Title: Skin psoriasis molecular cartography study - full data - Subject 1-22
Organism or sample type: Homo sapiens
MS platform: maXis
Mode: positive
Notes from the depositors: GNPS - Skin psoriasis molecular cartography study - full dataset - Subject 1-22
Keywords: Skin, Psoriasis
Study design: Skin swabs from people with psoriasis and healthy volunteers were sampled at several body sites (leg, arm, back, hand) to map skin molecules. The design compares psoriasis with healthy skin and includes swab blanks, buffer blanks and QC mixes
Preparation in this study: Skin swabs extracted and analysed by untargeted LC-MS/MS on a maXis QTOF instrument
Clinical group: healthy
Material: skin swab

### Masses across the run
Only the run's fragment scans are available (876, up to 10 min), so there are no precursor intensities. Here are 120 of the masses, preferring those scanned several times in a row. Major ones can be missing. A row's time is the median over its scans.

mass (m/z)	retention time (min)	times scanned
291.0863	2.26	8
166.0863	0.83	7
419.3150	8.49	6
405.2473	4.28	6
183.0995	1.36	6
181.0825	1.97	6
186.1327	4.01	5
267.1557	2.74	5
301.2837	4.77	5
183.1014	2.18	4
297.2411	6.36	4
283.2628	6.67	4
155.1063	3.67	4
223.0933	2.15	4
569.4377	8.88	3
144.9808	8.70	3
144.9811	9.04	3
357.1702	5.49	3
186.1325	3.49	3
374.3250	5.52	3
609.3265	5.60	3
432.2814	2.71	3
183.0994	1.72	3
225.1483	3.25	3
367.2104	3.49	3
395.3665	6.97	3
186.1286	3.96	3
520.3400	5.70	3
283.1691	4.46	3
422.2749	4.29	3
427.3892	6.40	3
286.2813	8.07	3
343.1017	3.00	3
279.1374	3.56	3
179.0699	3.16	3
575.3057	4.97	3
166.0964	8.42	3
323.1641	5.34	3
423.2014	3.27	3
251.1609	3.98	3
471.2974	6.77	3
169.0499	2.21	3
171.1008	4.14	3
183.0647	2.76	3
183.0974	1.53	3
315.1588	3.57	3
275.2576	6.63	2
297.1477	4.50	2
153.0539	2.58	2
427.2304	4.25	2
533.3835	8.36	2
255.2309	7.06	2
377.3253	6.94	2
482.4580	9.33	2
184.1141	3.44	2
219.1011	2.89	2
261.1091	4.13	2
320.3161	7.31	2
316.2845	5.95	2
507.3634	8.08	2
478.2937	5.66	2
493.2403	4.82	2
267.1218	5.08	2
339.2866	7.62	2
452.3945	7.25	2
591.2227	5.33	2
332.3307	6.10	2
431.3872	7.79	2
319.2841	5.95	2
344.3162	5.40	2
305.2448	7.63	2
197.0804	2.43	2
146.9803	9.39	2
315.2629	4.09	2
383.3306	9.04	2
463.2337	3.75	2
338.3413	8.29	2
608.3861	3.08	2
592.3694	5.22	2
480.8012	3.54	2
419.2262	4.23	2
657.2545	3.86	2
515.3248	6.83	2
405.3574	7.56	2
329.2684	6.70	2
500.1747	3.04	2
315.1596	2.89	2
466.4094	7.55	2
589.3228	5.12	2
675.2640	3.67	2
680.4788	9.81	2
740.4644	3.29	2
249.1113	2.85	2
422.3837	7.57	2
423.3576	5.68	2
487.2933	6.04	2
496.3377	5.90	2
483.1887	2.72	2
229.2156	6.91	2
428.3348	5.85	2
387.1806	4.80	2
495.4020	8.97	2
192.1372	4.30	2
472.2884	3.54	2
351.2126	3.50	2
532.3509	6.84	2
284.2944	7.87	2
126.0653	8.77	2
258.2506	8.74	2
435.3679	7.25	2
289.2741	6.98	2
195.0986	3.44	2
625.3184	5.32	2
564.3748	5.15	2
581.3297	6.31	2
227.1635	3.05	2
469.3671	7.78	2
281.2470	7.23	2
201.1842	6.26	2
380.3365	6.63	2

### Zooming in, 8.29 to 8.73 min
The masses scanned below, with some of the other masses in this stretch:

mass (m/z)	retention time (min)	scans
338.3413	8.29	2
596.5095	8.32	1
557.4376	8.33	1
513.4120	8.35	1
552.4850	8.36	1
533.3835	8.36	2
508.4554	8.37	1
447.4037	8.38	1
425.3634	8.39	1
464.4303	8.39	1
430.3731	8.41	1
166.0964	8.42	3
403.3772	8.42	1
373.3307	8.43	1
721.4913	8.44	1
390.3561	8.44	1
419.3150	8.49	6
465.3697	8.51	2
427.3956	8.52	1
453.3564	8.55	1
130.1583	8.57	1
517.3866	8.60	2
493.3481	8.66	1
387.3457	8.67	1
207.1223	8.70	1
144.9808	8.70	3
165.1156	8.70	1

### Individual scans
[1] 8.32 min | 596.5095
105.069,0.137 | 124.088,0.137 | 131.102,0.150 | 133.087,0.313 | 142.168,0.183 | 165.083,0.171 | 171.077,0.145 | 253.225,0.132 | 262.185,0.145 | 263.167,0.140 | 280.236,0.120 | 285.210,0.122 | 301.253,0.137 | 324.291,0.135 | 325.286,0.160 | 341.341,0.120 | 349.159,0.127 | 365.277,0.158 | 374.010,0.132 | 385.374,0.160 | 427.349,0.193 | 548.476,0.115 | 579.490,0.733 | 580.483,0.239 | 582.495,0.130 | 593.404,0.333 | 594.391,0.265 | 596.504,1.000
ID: Best ion formula, uncertain: C32H70NO8+. This scan alone may not settle the call.

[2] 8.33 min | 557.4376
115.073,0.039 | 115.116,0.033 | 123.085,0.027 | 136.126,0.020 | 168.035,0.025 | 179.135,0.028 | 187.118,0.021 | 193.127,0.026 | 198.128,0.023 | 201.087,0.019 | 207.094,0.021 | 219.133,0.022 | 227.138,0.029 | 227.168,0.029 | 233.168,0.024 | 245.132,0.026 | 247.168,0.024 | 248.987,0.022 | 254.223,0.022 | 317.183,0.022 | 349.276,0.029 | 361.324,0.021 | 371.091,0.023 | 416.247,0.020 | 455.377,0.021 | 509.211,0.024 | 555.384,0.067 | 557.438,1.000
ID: Best ion formula, uncertain: C30H62NaO7+. This ion alone may not settle the call.

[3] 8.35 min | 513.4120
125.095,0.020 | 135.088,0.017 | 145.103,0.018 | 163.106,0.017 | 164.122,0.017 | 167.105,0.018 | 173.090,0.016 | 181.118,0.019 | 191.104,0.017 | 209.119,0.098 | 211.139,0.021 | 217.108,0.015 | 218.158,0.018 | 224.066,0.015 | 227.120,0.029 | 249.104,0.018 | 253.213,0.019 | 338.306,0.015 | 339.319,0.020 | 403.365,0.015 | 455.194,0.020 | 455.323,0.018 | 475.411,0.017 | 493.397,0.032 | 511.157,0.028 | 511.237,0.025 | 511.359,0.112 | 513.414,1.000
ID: Best ion formula, uncertain: C28H58NaO6+. This ion alone may not settle the call.

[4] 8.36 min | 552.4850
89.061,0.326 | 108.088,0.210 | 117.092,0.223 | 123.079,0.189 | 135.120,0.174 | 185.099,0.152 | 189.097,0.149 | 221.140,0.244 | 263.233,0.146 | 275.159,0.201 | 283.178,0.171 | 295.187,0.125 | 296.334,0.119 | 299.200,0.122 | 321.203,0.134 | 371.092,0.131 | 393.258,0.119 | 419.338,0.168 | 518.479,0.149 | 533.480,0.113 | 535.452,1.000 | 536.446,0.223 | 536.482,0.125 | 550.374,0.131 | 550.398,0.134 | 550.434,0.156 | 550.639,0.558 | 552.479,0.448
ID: Best ion formula, uncertain: C30H66NO7+. This scan alone may not settle the call.

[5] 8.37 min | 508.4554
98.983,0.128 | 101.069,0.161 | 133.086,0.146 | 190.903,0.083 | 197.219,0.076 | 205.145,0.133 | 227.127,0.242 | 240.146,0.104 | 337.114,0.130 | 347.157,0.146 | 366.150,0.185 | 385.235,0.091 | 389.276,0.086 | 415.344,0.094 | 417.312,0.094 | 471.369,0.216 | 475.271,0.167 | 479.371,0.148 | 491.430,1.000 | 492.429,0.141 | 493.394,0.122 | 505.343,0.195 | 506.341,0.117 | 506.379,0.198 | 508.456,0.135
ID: Best ion formula, uncertain: C28H62NO6+. This scan alone may not settle the call.

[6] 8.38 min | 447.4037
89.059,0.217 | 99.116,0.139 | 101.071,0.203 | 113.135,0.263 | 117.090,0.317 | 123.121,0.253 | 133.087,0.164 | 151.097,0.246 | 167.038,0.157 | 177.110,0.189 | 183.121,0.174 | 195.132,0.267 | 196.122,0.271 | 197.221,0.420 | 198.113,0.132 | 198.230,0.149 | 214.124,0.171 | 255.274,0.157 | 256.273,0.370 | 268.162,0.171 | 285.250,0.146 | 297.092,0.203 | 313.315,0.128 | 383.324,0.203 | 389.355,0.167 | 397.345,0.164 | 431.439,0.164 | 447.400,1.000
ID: Best ion formula, uncertain: C26H55O5+. This scan alone may not settle the call. Some main peaks are unassigned, so the spectrum may be mixed.

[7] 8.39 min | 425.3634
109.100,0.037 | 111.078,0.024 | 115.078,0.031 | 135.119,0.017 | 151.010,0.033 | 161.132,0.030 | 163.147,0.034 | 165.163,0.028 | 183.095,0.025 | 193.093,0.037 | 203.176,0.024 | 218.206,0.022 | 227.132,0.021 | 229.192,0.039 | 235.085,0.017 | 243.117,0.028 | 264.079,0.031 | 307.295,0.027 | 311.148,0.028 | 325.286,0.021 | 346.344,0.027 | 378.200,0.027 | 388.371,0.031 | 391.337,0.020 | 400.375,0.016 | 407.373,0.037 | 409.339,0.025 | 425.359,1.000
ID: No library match. Formula: undetermined. By mass alone: 165.163 C12H21+, 161.132 C12H17+.

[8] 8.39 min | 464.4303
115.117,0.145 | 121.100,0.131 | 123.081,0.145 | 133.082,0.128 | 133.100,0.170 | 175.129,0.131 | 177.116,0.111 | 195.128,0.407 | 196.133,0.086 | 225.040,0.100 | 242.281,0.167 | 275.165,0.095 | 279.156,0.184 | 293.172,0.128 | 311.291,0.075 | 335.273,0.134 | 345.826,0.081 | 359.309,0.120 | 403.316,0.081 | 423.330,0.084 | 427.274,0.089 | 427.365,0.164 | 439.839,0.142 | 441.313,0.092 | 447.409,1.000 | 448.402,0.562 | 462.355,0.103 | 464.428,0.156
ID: Best ion formula, uncertain: C26H58NO5+.

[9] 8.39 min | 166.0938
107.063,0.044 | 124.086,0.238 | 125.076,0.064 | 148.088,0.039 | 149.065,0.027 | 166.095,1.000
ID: Best ion formula, uncertain: C6H13N3NaO+. This scan alone may not settle the call.

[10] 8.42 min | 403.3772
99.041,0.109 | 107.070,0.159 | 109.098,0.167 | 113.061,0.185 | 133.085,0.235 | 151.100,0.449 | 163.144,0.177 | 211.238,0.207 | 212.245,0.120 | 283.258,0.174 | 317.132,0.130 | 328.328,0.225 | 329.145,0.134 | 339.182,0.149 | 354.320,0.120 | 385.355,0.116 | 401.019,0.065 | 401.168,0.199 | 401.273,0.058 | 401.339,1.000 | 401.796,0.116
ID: Best ion formula, uncertain: C24H51O4+. Some main peaks are unassigned, so the spectrum may be mixed.

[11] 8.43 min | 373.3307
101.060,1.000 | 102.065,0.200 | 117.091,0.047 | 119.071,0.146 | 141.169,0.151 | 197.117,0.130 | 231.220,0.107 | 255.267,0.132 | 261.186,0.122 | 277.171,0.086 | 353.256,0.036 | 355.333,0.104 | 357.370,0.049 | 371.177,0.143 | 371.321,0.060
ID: Best ion formula, uncertain: C22H45O4+. Confidence 0.80.
Assigned peaks:
101.060 = C5H9O2+
117.091 = C6H13O2+
119.071 = C5H11O3+
255.267 = C17H35O+

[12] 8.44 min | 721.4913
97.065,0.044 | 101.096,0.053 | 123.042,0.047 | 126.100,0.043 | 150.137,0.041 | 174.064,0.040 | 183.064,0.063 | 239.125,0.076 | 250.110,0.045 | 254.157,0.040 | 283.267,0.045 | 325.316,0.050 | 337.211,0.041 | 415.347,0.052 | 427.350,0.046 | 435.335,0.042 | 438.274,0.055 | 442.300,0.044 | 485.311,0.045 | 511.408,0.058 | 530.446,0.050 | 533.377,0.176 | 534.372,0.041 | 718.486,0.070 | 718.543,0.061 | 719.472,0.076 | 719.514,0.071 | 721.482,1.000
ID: Best ion formula, uncertain: C39H70NaO10+. This ion alone may not settle the call.

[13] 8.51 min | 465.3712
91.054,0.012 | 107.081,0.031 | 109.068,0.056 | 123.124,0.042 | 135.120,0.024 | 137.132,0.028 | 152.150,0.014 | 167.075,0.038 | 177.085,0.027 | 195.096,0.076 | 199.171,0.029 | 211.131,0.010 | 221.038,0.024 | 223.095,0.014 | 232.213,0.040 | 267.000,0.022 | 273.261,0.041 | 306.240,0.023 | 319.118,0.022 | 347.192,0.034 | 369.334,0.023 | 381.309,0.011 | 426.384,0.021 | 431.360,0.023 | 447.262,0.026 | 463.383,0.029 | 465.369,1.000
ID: Best ion formula, uncertain: C30H50NaO2+. This ion alone may not settle the call.

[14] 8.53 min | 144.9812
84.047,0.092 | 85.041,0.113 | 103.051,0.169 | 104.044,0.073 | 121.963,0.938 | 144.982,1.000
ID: Best ion formula, uncertain: C2H7ClO3P+. Some main peaks are unassigned, so the spectrum may be mixed.

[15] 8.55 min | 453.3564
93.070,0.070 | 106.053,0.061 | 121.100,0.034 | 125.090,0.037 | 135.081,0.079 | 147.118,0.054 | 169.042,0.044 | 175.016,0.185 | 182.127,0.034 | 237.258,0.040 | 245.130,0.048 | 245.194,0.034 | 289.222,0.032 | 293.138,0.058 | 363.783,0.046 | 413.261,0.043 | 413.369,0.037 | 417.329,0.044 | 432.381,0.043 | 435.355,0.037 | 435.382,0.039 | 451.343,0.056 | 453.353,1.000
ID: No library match. Formula: undetermined. By mass alone: 147.118 C11H15+, 135.081 C9H11O+, 93.070 C7H9+.

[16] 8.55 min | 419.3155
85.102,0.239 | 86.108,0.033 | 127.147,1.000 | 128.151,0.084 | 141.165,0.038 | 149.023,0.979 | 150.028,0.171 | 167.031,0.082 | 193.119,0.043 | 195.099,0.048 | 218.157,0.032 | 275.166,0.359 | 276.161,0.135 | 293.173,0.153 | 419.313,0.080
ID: C26H43O4+; most likely C26H42O4 as [M+H]+. No structure assigned. Confidence 0.92. Class: Benzene and substituted derivatives. This scan alone may not settle the call.
Assigned peaks:
85.102 = C6H13+
127.147 = C9H19+
149.023 = C8H5O3+
275.166 = C17H23O3+
293.173 = C17H25O4+
419.313 = precursor

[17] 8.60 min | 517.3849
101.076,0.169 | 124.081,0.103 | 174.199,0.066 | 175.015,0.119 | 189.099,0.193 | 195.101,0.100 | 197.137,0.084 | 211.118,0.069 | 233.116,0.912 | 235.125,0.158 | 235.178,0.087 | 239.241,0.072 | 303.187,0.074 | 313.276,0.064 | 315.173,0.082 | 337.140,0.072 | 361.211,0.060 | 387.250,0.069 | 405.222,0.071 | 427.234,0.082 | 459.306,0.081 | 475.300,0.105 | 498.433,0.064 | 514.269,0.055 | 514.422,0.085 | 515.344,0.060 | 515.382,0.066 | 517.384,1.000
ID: Best ion formula, uncertain: C32H53O5+. This scan alone may not settle the call. Confidence 0.73.
Assigned peaks:
195.101 = C11H15O3+
233.116 = C14H17O3+
313.276 = C19H37O3+
387.250 = C24H35O4+
517.384 = precursor

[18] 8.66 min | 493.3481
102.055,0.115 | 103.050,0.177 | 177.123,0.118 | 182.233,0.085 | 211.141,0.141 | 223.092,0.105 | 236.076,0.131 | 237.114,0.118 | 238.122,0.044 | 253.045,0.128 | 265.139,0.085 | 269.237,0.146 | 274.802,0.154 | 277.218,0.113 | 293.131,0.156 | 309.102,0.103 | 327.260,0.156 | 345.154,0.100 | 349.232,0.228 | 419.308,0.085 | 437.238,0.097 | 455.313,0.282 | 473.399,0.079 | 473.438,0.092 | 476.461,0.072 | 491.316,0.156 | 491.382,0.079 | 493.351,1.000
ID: Best ion formula, uncertain: C27H50NaO6+. This scan alone may not settle the call.

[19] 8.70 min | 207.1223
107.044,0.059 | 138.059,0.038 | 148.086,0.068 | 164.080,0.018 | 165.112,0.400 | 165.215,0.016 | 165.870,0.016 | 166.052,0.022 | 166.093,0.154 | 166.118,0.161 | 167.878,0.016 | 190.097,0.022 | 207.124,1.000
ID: Best ion formula, uncertain: C10H15N4O+. This scan alone may not settle the call.

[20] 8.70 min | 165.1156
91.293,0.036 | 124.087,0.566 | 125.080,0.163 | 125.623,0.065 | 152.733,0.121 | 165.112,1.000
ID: Best ion formula, uncertain: C8H13N4+. Confidence 0.90.
Assigned peaks:
124.087 = C6H10N3+ (C2H3N lost)
165.112 = precursor

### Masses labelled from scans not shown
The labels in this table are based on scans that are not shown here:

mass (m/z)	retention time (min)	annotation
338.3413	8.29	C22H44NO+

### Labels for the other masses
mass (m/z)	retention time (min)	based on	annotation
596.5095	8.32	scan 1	tentatively C32H70NO8+
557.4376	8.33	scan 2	tentatively C30H62NaO7+
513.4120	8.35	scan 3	tentatively C28H58NaO6+
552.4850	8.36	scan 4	tentatively C30H66NO7+
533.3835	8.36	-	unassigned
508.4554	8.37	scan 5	tentatively C28H62NO6+
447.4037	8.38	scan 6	tentatively C26H55O5+ (the spectrum may be mixed)
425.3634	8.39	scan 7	unassigned
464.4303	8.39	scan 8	tentatively C26H58NO5+
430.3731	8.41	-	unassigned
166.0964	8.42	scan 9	tentatively C6H13N3NaO+
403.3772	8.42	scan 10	tentatively C24H51O4+ (the spectrum may be mixed)
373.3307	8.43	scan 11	tentatively C22H45O4+
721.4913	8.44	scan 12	tentatively C39H70NaO10+
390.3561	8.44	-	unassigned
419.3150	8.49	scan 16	probably C26H42O4 [M+H]+
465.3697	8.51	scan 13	tentatively C30H50NaO2+
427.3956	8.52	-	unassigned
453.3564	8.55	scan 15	unassigned
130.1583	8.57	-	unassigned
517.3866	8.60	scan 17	tentatively C32H53O5+
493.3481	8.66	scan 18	tentatively C27H50NaO6+
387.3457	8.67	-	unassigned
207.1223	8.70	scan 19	tentatively C10H15N4O+
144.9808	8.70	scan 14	tentatively C2H7ClO3P+ (the spectrum may be mixed)
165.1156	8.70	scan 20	tentatively C8H13N4+